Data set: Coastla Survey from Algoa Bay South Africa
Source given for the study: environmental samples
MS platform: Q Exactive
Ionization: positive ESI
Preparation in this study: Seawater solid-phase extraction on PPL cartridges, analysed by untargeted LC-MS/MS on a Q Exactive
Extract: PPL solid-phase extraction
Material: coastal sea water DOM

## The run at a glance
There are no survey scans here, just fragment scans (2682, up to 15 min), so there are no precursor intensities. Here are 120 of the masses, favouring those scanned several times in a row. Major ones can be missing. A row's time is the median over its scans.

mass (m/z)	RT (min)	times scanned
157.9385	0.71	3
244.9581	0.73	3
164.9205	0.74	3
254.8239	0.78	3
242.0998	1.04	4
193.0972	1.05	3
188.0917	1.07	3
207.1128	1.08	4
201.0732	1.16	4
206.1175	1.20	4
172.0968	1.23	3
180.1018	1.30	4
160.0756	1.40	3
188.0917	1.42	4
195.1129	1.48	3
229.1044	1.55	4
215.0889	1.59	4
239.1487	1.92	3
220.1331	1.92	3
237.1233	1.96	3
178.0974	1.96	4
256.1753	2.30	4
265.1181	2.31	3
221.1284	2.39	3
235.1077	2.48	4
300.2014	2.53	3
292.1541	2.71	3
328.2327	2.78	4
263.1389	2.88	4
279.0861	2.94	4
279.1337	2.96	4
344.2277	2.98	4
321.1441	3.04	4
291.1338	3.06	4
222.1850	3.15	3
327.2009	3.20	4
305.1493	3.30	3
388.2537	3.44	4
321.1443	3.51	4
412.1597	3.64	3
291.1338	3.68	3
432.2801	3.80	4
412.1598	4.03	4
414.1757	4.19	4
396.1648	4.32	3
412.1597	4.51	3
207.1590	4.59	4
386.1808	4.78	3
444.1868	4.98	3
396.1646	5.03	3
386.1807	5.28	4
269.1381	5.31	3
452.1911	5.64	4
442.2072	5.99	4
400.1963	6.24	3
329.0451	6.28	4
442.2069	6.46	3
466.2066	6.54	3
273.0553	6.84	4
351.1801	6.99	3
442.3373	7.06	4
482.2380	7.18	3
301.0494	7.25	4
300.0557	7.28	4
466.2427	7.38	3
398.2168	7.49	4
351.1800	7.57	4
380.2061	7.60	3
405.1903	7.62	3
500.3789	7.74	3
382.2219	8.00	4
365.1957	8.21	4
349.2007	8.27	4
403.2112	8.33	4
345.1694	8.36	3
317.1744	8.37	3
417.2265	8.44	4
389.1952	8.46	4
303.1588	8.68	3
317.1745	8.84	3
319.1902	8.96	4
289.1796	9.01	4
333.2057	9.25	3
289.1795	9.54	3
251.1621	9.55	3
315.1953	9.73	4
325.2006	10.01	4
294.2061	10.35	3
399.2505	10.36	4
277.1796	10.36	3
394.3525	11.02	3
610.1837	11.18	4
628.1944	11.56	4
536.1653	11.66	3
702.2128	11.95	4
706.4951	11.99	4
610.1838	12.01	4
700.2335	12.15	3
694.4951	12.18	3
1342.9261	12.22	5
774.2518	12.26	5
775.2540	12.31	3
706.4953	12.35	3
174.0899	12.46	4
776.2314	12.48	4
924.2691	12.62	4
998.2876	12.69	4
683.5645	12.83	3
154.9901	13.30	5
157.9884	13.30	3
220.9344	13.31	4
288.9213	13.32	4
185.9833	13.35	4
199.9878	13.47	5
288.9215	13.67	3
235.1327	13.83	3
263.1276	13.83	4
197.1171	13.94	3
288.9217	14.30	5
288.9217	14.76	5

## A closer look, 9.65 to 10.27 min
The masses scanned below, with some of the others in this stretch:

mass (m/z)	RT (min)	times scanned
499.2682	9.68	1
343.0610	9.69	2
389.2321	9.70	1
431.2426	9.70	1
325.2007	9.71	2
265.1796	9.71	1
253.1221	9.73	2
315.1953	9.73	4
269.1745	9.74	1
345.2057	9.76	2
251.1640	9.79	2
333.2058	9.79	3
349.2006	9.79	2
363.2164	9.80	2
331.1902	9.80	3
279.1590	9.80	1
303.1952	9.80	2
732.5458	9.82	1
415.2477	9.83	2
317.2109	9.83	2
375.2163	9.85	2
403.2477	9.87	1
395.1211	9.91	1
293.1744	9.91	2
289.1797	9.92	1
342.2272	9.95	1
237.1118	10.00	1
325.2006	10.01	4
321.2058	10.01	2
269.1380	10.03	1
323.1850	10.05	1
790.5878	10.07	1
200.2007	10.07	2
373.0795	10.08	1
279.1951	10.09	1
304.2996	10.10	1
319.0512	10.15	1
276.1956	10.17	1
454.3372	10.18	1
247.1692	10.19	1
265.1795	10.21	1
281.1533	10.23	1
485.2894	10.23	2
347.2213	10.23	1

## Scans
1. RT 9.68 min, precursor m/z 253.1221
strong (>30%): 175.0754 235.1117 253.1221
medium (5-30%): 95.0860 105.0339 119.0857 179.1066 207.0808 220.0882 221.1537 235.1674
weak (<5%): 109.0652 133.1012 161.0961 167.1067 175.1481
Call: C17H17O2+; most likely C17H16O2 as [M+H]+. No structure assigned. Estimated probability 0.95.
Peaks:
  m/z 95.0860 C7H11+
  m/z 105.0339 C7H5O+
  m/z 109.0652 C7H9O+
  m/z 119.0857 C9H11+
  m/z 175.0754 C11H11O2+
  m/z 207.0808 C15H11O+
  m/z 235.1117 C17H15O+
  m/z 253.1221 precursor

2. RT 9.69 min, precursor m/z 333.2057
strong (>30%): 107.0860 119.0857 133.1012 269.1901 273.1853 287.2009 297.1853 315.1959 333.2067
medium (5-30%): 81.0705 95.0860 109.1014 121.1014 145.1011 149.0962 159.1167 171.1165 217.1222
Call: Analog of 3,8,12,16-tetramethyl-7,18-dioxatricyclo[13.3.0.06,8]octadeca-2,11,15-trien-17-one (CC1=CCCC2(C)OC2CCC(C)=CC2OC(=O)C(C)=C2CC1); mass difference +15.9949, +O. So [M+H]+ of C20H28O4. The formula is firmer than the structure.
Peaks:
  m/z 81.0705 C6H9+
  m/z 95.0860 C7H11+
  m/z 107.0860 C8H11+
  m/z 109.1014 C8H13+
  m/z 119.0857 C9H11+
  m/z 159.1167 C12H15+
  m/z 171.1165 C13H15+
  m/z 217.1222 C14H17O2+
  m/z 269.1901 C19H25O+
  m/z 273.1853 C18H25O2+
  m/z 287.2009 C19H27O2+
  m/z 297.1853 C20H25O2+
  m/z 315.1959 C20H27O3+
  m/z 333.2067 precursor

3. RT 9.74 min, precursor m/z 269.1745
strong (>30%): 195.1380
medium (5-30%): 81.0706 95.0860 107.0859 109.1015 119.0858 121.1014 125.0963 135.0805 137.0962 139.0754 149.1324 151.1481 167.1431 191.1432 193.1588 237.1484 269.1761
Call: C15H25O4+; most likely C15H24O4 as [M+H]+. No structure assigned. Estimated probability 0.90.
Peaks:
  m/z 81.0706 C6H9+
  m/z 95.0860 C7H11+
  m/z 107.0859 C8H11+
  m/z 109.1015 C8H13+
  m/z 119.0858 C9H11+
  m/z 125.0963 C8H13O+
  m/z 137.0962 C9H13O+
  m/z 139.0754 C8H11O2+
  m/z 149.1324 C11H17+
  m/z 151.1481 C11H19+
  m/z 167.1431 C11H19O+
  m/z 191.1432 C13H19O+
  m/z 193.1588 C13H21O+
  m/z 195.1380 C12H19O2+
  m/z 237.1484 C14H21O3+
  m/z 269.1761 precursor

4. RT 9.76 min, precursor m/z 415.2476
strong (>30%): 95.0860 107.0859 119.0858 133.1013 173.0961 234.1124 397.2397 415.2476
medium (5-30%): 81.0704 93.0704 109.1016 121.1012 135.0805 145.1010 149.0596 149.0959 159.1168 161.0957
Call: Composition C25H35O5+; not identified further. Estimated probability 0.98.
Peaks:
  m/z 81.0704 C6H9+
  m/z 93.0704 C7H9+
  m/z 95.0860 C7H11+
  m/z 107.0859 C8H11+
  m/z 109.1016 C8H13+
  m/z 119.0858 C9H11+
  m/z 149.0596 C9H9O2+
  m/z 159.1168 C12H15+
  m/z 415.2476 precursor

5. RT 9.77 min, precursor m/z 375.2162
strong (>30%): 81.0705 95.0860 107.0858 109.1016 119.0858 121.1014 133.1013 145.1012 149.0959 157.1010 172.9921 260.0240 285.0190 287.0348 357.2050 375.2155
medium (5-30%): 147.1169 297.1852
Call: Composition C22H31O5+; not identified further. Estimated probability 0.91.
Peaks:
  m/z 81.0705 C6H9+
  m/z 95.0860 C7H11+
  m/z 107.0858 C8H11+
  m/z 109.1016 C8H13+
  m/z 119.0858 C9H11+
  m/z 147.1169 C11H15+
  m/z 157.1010 C12H13+
  m/z 297.1852 C20H25O2+
  m/z 375.2155 precursor

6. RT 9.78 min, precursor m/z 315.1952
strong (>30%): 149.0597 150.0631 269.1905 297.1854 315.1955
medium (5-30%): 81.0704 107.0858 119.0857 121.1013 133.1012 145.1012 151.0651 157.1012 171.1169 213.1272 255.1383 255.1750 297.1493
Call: Comes out with scan 2, and the two masses fit one molecule, C20H28O4, as [M+H]+ there and [M+H-H2O]+ here. So this ion is probably C20H27O3+.
Peaks:
  m/z 81.0704 C6H9+
  m/z 107.0858 C8H11+
  m/z 119.0857 C9H11+
  m/z 149.0597 C9H9O2+
  m/z 157.1012 C12H13+
  m/z 171.1169 C13H15+
  m/z 213.1272 C15H17O+
  m/z 255.1383 C17H19O2+
  m/z 255.1750 C18H23O+
  m/z 269.1905 C19H25O+
  m/z 297.1854 C20H25O2+
  m/z 315.1955 precursor

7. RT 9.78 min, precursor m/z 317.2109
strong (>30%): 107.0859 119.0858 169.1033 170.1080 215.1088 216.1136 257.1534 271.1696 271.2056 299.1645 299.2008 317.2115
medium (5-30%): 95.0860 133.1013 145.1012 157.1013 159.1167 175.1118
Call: Composition C20H29O3+; not identified further. Estimated probability 1.00.
Possible structures for C20H28O3 [M+H]+ (probability):
  CC1=CCCC2(C)OC2CCC(C)=CC2OC(=O)C(C)=C2CC1 0.20
  something else 0.80
Peaks:
  m/z 95.0860 C7H11+
  m/z 107.0859 C8H11+
  m/z 119.0858 C9H11+
  m/z 157.1013 C12H13+
  m/z 159.1167 C12H15+
  m/z 175.1118 C12H15O+
  m/z 216.1136 C14H16O2+•
  m/z 257.1534 C17H21O2+
  m/z 271.1696 C18H23O2+
  m/z 271.2056 C19H27O+
  m/z 299.2008 C20H27O2+
  m/z 317.2115 precursor

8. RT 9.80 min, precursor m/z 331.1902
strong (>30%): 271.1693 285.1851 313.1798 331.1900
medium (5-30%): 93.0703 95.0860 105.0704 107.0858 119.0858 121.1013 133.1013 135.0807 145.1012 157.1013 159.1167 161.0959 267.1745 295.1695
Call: Composition C20H27O4+; not identified further. Estimated probability 1.00.
Peaks:
  m/z 93.0703 C7H9+
  m/z 95.0860 C7H11+
  m/z 105.0704 C8H9+
  m/z 107.0858 C8H11+
  m/z 119.0858 C9H11+
  m/z 157.1013 C12H13+
  m/z 159.1167 C12H15+
  m/z 267.1745 C19H23O+
  m/z 271.1693 C18H23O2+
  m/z 285.1851 C19H25O2+
  m/z 295.1695 C20H23O2+
  m/z 313.1798 C20H25O3+
  m/z 331.1900 precursor

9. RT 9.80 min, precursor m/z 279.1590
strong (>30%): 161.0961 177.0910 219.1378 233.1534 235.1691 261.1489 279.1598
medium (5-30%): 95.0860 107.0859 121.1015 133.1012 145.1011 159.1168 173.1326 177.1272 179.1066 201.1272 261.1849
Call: C16H23O4+; most likely C16H22O4 as [M+H]+. No structure assigned. Estimated probability 0.87.
Peaks:
  m/z 95.0860 C7H11+
  m/z 107.0859 C8H11+
  m/z 159.1168 C12H15+
  m/z 173.1326 C13H17+
  m/z 177.0910 C11H13O2+
  m/z 177.1272 C12H17O+
  m/z 179.1066 C11H15O2+
  m/z 201.1272 C14H17O+
  m/z 219.1378 C14H19O2+
  m/z 233.1534 C15H21O2+
  m/z 235.1691 C15H23O2+
  m/z 261.1489 C16H21O3+
  m/z 279.1598 precursor

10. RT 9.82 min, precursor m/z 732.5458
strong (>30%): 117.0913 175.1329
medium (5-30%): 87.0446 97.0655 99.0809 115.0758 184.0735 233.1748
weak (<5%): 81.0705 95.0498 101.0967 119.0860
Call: [M+NH4]+ of C36H74O13; best candidate, uncertain: PPG (12), CC(O)COC(C)COC(C)COC(C)COC(C)COC(C)COC(C)COC(C)COC(C)COC(C)COC(C)COC(C)CO. Estimated probability 0.66. Likely class: Organooxygen compounds.
Possible structures for C36H74O13 [M+NH4]+ (probability):
  PPG (12), CC(O)COC(C)COC(C)COC(C)COC(C)COC(C)COC(C)COC(C)COC(C)COC(C)COC(C)COC(C)CO 0.66
  OCCCOCCCOCCCOCCCOCCCOCCCOCCCOCCCOCCCOCCCOCCCOCCCO 0.05
  something else 0.29
Peaks:
  m/z 81.0705 C6H9+
  m/z 87.0446 C4H7O2+
  m/z 95.0498 C6H7O+
  m/z 97.0655 C6H9O+
  m/z 99.0809 C6H11O+
  m/z 101.0967 C6H13O+
  m/z 115.0758 C6H11O2+
  m/z 117.0913 C6H13O2+
  m/z 119.0860 C9H11+
  m/z 175.1329 C9H19O3+
  m/z 233.1748 C12H25O4+

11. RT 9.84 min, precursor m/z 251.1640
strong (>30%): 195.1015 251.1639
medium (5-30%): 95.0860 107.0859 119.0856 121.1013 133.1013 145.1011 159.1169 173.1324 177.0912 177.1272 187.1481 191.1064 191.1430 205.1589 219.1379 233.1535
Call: Level 3: related to the [M+H-H2O]+ ion of Walleminone, C=C1CC(O)C(O)C(C)C(=O)CC2C1CC2(C)C, with +O (+15.9949 Da). Ion formula C15H23O3+. The link is tentative.
Peaks:
  m/z 95.0860 C7H11+
  m/z 107.0859 C8H11+
  m/z 119.0856 C9H11+
  m/z 159.1169 C12H15+
  m/z 173.1324 C13H17+
  m/z 177.0912 C11H13O2+
  m/z 177.1272 C12H17O+
  m/z 191.1064 C12H15O2+
  m/z 191.1430 C13H19O+
  m/z 195.1015 C11H15O3+
  m/z 205.1589 C14H21O+
  m/z 233.1535 C15H21O2+
  m/z 251.1639 precursor

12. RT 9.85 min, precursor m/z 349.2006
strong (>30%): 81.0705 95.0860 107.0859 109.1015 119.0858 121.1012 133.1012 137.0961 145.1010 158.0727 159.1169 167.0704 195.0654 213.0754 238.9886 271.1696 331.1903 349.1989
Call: C20H29O5+; most likely C20H28O5 as [M+H]+. No structure assigned. Estimated probability 0.86.
Peaks:
  m/z 81.0705 C6H9+
  m/z 95.0860 C7H11+
  m/z 107.0859 C8H11+
  m/z 109.1015 C8H13+
  m/z 119.0858 C9H11+
  m/z 137.0961 C9H13O+
  m/z 158.0727 C11H10O+•
  m/z 159.1169 C12H15+
  m/z 167.0704 C9H11O3+
  m/z 195.0654 C10H11O4+
  m/z 213.0754 C10H13O5+
  m/z 271.1696 C18H23O2+
  m/z 331.1903 C20H27O4+
  m/z 349.1989 precursor

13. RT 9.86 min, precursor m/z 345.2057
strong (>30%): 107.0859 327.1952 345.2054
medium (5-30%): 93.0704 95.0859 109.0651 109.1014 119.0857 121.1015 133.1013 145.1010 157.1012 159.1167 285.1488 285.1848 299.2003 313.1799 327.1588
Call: Composition C21H29O4+; not identified further. Estimated probability 1.00.
Peaks:
  m/z 93.0704 C7H9+
  m/z 95.0859 C7H11+
  m/z 107.0859 C8H11+
  m/z 109.0651 C7H9O+
  m/z 109.1014 C8H13+
  m/z 119.0857 C9H11+
  m/z 157.1012 C12H13+
  m/z 159.1167 C12H15+
  m/z 285.1488 C18H21O3+
  m/z 285.1848 C19H25O2+
  m/z 299.2003 C20H27O2+
  m/z 313.1799 C20H25O3+
  m/z 327.1952 C21H27O3+
  m/z 345.2054 precursor

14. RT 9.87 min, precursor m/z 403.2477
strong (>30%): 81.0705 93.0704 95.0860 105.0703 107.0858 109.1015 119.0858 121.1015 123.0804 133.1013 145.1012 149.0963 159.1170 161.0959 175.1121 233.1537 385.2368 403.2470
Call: C24H35O5+; most likely C24H34O5 as [M+H]+. No structure assigned. Estimated probability 0.75.
Peaks:
  m/z 81.0705 C6H9+
  m/z 93.0704 C7H9+
  m/z 95.0860 C7H11+
  m/z 105.0703 C8H9+
  m/z 107.0858 C8H11+
  m/z 109.1015 C8H13+
  m/z 119.0858 C9H11+
  m/z 159.1170 C12H15+
  m/z 175.1121 C12H15O+
  m/z 233.1537 C15H21O2+
  m/z 385.2368 C24H33O4+
  m/z 403.2470 precursor

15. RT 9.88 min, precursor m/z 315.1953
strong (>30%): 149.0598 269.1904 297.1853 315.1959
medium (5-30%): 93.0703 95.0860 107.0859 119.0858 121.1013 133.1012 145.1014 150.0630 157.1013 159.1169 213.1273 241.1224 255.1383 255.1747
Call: Comes out with scan 2, and the two masses fit one molecule, C20H28O4, as [M+H]+ there and [M+H-H2O]+ here. That would make the ion C20H27O3+.
Peaks:
  m/z 93.0703 C7H9+
  m/z 95.0860 C7H11+
  m/z 107.0859 C8H11+
  m/z 119.0858 C9H11+
  m/z 149.0598 C9H9O2+
  m/z 157.1013 C12H13+
  m/z 159.1169 C12H15+
  m/z 213.1273 C15H17O+
  m/z 241.1224 C16H17O2+
  m/z 255.1383 C17H19O2+
  m/z 255.1747 C18H23O+
  m/z 269.1904 C19H25O+
  m/z 297.1853 C20H25O2+
  m/z 315.1959 precursor

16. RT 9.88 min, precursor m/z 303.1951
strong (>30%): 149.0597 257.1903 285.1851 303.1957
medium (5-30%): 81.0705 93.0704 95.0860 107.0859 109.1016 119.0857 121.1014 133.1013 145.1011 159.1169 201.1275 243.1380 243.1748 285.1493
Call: Composition C19H27O3+; not identified further. Estimated probability 0.99.
Peaks:
  m/z 81.0705 C6H9+
  m/z 93.0704 C7H9+
  m/z 95.0860 C7H11+
  m/z 107.0859 C8H11+
  m/z 109.1016 C8H13+
  m/z 119.0857 C9H11+
  m/z 149.0597 C9H9O2+
  m/z 159.1169 C12H15+
  m/z 201.1275 C14H17O+
  m/z 243.1380 C16H19O2+
  m/z 243.1748 C17H23O+
  m/z 257.1903 C18H25O+
  m/z 285.1851 C19H25O2+
  m/z 303.1957 precursor

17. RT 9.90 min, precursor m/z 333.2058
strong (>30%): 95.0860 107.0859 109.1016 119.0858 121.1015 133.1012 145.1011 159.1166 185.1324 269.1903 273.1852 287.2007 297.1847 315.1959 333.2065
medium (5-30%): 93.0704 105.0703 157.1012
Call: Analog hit: 12,15-dihydroxy-7-methyl-8-oxabicyclo[11.3.0]hexadeca-2,10-dien-9-one | CC1CCCC=CC2CC(O)CC2C(O)C=CC(=O)O1 | [M+H-H2O]+ | delta +70.0419 | +C4H6O. That gives C20H29O4+. The scaffold is a hypothesis.
Peaks:
  m/z 93.0704 C7H9+
  m/z 95.0860 C7H11+
  m/z 105.0703 C8H9+
  m/z 107.0859 C8H11+
  m/z 109.1016 C8H13+
  m/z 119.0858 C9H11+
  m/z 157.1012 C12H13+
  m/z 159.1166 C12H15+
  m/z 185.1324 C14H17+
  m/z 269.1903 C19H25O+
  m/z 273.1852 C18H25O2+
  m/z 287.2007 C19H27O2+
  m/z 297.1847 C20H25O2+
  m/z 315.1959 C20H27O3+
  m/z 333.2065 precursor

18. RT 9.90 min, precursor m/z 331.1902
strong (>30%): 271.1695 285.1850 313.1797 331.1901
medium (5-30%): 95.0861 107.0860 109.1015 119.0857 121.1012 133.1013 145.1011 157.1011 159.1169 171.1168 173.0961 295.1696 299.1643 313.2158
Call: Composition C20H27O4+; not identified further. Estimated probability 1.00.
Peaks:
  m/z 95.0861 C7H11+
  m/z 107.0860 C8H11+
  m/z 109.1015 C8H13+
  m/z 119.0857 C9H11+
  m/z 157.1011 C12H13+
  m/z 159.1169 C12H15+
  m/z 171.1168 C13H15+
  m/z 271.1695 C18H23O2+
  m/z 285.1850 C19H25O2+
  m/z 295.1696 C20H23O2+
  m/z 299.1643 C19H23O3+
  m/z 313.1797 C20H25O3+
  m/z 331.1901 precursor

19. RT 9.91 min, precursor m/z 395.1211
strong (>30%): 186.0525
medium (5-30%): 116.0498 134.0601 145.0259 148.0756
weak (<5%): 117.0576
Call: Level 2: Trifloxystrobin CGA 321113 | C19H17F3N2O4 | [M+H]+ | CON=C(C(=O)O)c1ccccc1CON=C(C)c1cccc(C(F)(F)F)c1 No standard was run, so an isomer is possible.
Peaks:
  m/z 134.0601 C8H8NO+
  m/z 145.0259 C7H4F3+ (*c1cccc(C(F)(F)F)c1)
  m/z 148.0756 C9H10NO+
  m/z 186.0525 C9H7F3N+ (*N=C(C)c1cccc(C(F)(F)F)c1)

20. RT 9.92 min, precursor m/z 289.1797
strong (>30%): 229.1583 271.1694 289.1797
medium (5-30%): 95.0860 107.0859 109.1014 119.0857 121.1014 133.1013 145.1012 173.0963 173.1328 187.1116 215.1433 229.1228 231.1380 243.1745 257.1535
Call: Composition C18H25O3+; not identified further. Estimated probability 1.00.
Peaks:
  m/z 95.0860 C7H11+
  m/z 107.0859 C8H11+
  m/z 109.1014 C8H13+
  m/z 119.0857 C9H11+
  m/z 173.1328 C13H17+
  m/z 187.1116 C13H15O+
  m/z 215.1433 C15H19O+
  m/z 229.1228 C15H17O2+
  m/z 229.1583 C16H21O+
  m/z 231.1380 C15H19O2+
  m/z 243.1745 C17H23O+
  m/z 257.1535 C17H21O2+
  m/z 271.1694 C18H23O2+
  m/z 289.1797 precursor

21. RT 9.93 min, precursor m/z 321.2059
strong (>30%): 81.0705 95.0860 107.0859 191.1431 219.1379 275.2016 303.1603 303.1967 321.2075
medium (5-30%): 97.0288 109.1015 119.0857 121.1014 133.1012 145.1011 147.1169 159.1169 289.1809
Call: Composition C19H29O4+; not identified further. Estimated probability 1.00.
Peaks:
  m/z 81.0705 C6H9+
  m/z 95.0860 C7H11+
  m/z 97.0288 C5H5O2+
  m/z 107.0859 C8H11+
  m/z 109.1015 C8H13+
  m/z 119.0857 C9H11+
  m/z 147.1169 C11H15+
  m/z 159.1169 C12H15+
  m/z 191.1431 C13H19O+
  m/z 219.1379 C14H19O2+
  m/z 289.1809 C18H25O3+
  m/z 321.2075 precursor

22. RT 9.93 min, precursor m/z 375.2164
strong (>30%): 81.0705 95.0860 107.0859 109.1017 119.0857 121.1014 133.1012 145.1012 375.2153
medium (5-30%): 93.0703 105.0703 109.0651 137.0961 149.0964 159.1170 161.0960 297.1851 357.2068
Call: Level 3: related to the [M+H-H2O]+ ion of 5-[5-(acetyloxymethyl)-1,2,4a-trimethyl-7-oxo-3,4,8,8a-tetrahydro-2H-naphthalen-1-yl]-3-methylpentanoic acid, CC(=O)OCC1=CC(=O)CC2C1(C)CCC(C)C2(C)CCC(C)CC(=O)O, with +O -H2 (+13.9793 Da). Ion formula C22H31O5+. The formula is firmer than the structure.
Peaks:
  m/z 81.0705 C6H9+
  m/z 93.0703 C7H9+
  m/z 95.0860 C7H11+
  m/z 105.0703 C8H9+
  m/z 107.0859 C8H11+
  m/z 109.0651 C7H9O+
  m/z 109.1017 C8H13+
  m/z 119.0857 C9H11+
  m/z 137.0961 C9H13O+
  m/z 159.1170 C12H15+
  m/z 297.1851 C20H25O2+
  m/z 375.2153 precursor

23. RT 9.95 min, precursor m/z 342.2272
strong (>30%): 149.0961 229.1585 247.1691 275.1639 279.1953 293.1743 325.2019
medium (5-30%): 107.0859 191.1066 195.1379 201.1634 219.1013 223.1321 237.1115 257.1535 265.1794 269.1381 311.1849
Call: Composition C18H32NO5+; not identified further. Estimated probability 1.00.
Peaks:
  m/z 107.0859 C8H11+
  m/z 195.1379 C12H19O2+
  m/z 201.1634 C15H21+
  m/z 223.1321 C13H19O3+
  m/z 229.1585 C16H21O+
  m/z 247.1691 C16H23O2+
  m/z 257.1535 C17H21O2+
  m/z 265.1794 C16H25O3+
  m/z 269.1381 C14H21O5+
  m/z 275.1639 C17H23O3+
  m/z 279.1953 C17H27O3+
  m/z 293.1743 C17H25O4+
  m/z 311.1849 C17H27O5+
  m/z 325.2019 C18H29O5+

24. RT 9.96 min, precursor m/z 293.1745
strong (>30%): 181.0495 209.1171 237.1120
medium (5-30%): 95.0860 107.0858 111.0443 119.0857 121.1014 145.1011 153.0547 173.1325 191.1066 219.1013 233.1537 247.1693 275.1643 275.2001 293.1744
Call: Composition C17H25O4+; not identified further. Estimated probability 1.00.
Peaks:
  m/z 95.0860 C7H11+
  m/z 107.0858 C8H11+
  m/z 111.0443 C6H7O2+
  m/z 119.0857 C9H11+
  m/z 153.0547 C8H9O3+
  m/z 173.1325 C13H17+
  m/z 181.0495 C9H9O4+
  m/z 191.1066 C12H15O2+
  m/z 209.1171 C12H17O3+
  m/z 219.1013 C13H15O3+
  m/z 233.1537 C15H21O2+
  m/z 237.1120 C13H17O4+
  m/z 247.1693 C16H23O2+
  m/z 275.1643 C17H23O3+
  m/z 293.1744 precursor

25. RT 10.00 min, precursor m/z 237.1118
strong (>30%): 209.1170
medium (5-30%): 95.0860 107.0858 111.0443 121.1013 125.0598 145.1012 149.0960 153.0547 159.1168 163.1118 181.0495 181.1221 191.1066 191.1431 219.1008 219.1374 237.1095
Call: Composition C13H17O4+; not identified further. Estimated probability 0.99.
Peaks:
  m/z 95.0860 C7H11+
  m/z 107.0858 C8H11+
  m/z 111.0443 C6H7O2+
  m/z 125.0598 C7H9O2+
  m/z 153.0547 C8H9O3+
  m/z 159.1168 C12H15+
  m/z 163.1118 C11H15O+
  m/z 181.0495 C9H9O4+
  m/z 181.1221 C11H17O2+
  m/z 191.1066 C12H15O2+
  m/z 209.1170 C12H17O3+
  m/z 219.1008 C13H15O3+
  m/z 237.1095 precursor

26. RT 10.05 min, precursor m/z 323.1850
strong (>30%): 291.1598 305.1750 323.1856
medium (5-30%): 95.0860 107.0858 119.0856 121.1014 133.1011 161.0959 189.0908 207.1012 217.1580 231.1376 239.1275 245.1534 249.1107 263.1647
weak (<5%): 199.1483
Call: C18H27O5+; most likely C18H26O5 as [M+H]+. No structure assigned. Estimated probability 0.95.
Peaks:
  m/z 95.0860 C7H11+
  m/z 107.0858 C8H11+
  m/z 119.0856 C9H11+
  m/z 189.0908 C12H13O2+
  m/z 199.1483 C15H19+
  m/z 207.1012 C12H15O3+
  m/z 217.1580 C15H21O+
  m/z 231.1376 C15H19O2+
  m/z 239.1275 C13H19O4+
  m/z 245.1534 C16H21O2+
  m/z 263.1647 C16H23O3+
  m/z 291.1598 C17H23O4+
  m/z 305.1750 C18H25O4+
  m/z 323.1856 precursor

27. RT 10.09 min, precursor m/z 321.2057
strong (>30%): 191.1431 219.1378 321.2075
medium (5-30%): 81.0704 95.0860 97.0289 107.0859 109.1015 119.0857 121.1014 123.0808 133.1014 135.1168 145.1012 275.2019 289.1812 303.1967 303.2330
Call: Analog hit: a known compound | CC(C(=O)O)=C1CCC2(C)CCC(=O)C(C)C2C1=O | [M+H]+ | delta +56.0626 | +C4H8. Formula C19H28O4, [M+H]+. The formula is firmer than the structure.
Peaks:
  m/z 81.0704 C6H9+
  m/z 95.0860 C7H11+
  m/z 107.0859 C8H11+
  m/z 119.0857 C9H11+
  m/z 135.1168 C10H15+
  m/z 191.1431 C13H19O+
  m/z 219.1378 C14H19O2+
  m/z 321.2075 precursor

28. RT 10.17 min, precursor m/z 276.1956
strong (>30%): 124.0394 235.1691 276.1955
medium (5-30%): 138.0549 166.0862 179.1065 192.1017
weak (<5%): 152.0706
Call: Composition C17H26NO2+; not identified further. Estimated probability 1.00.
Peaks:
  m/z 124.0394 C6H6NO2+
  m/z 138.0549 C7H8NO2+
  m/z 152.0706 C8H10NO2+
  m/z 166.0862 C9H12NO2+
  m/z 179.1065 C11H15O2+
  m/z 192.1017 C11H14NO2+
  m/z 235.1691 C15H23O2+
  m/z 276.1955 precursor

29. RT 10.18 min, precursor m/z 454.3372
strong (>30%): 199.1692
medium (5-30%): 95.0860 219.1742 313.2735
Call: C22H48NO8+; most likely C22H44O8 as [M+NH4]+. No structure assigned. Estimated probability 0.97. Likely class: Fatty Acyls.
Possible structures for C22H44O8 [M+NH4]+ (probability):
  CCCCCCCCCC(=O)OCCOCCOCCOCCOCCOCCO 0.50
  something else 0.50
Peaks:
  m/z 95.0860 C7H11+
  m/z 199.1692 C12H23O2+
  m/z 219.1742 C15H23O+
  m/z 313.2735 C19H37O3+

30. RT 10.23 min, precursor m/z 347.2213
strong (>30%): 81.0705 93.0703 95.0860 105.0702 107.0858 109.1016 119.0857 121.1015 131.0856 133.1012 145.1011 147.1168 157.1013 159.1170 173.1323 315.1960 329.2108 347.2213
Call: Composition C21H31O4+; not identified further. Estimated probability 1.00.
Peaks:
  m/z 81.0705 C6H9+
  m/z 93.0703 C7H9+
  m/z 95.0860 C7H11+
  m/z 105.0702 C8H9+
  m/z 107.0858 C8H11+
  m/z 109.1016 C8H13+
  m/z 119.0857 C9H11+
  m/z 131.0856 C10H11+
  m/z 147.1168 C11H15+
  m/z 157.1013 C12H13+
  m/z 159.1170 C12H15+
  m/z 173.1323 C13H17+
  m/z 315.1960 C20H27O3+
  m/z 329.2108 C21H29O3+
  m/z 347.2213 precursor

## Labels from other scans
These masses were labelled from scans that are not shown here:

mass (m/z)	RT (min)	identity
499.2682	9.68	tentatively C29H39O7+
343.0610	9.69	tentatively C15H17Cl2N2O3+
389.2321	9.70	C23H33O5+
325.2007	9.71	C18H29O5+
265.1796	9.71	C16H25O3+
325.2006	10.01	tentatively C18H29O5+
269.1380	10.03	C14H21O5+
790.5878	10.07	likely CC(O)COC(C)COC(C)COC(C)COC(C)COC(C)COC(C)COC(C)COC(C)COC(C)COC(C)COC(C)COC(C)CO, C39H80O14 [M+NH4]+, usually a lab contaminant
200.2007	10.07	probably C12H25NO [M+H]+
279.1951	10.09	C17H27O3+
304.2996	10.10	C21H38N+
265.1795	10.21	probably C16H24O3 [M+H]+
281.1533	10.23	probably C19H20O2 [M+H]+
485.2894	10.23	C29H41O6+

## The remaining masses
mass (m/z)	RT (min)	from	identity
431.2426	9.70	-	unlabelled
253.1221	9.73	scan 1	probably C17H16O2 [M+H]+
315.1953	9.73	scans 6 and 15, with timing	probably [M+H-H2O]+ of the molecule that gives 333.2058 (C20H28O4)
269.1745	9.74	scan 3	probably C15H24O4 [M+H]+
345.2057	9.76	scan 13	C21H29O4+
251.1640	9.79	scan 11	C15H23O3+
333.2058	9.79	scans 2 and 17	probably C20H28O4 [M+H]+
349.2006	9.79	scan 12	probably C20H28O5 [M+H]+
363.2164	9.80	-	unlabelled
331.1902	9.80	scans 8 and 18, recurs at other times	C20H27O4+ (perhaps background, or a peak's tail)
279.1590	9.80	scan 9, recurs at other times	probably C16H22O4 [M+H]+ (perhaps background, or a peak's tail)
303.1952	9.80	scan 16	C19H27O3+
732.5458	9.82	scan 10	tentatively PPG (12), C36H74O13 [M+NH4]+, usually a lab contaminant
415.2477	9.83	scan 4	C25H35O5+
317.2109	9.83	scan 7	C20H29O3+
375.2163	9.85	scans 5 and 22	C22H31O5+
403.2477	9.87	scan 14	probably C24H34O5 [M+H]+
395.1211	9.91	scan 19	putatively Trifloxystrobin CGA 321113, C19H17F3N2O4 [M+H]+
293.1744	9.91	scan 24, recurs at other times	C17H25O4+ (perhaps background, or a peak's tail)
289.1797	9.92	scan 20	C18H25O3+
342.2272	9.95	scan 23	C18H32NO5+
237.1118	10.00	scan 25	C13H17O4+
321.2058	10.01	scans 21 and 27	probably C19H28O4 [M+H]+
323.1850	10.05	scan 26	probably C18H26O5 [M+H]+
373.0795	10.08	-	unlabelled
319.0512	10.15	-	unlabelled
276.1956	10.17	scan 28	C17H26NO2+
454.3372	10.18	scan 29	probably C22H44O8 [M+NH4]+
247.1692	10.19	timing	probably [M+H-H2O]+ of the molecule that gives 265.1795 (C16H24O3)
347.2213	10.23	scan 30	C21H31O4+

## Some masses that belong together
- At 9.79 min, 2 masses probably come from one molecule, C20H28O4: 333.2058 [M+H]+ and 315.1953 [M+H-H2O]+.
- At 10.21 min, 2 masses probably come from one molecule, C16H24O3: 265.1795 [M+H]+ and 247.1692 [M+H-H2O]+.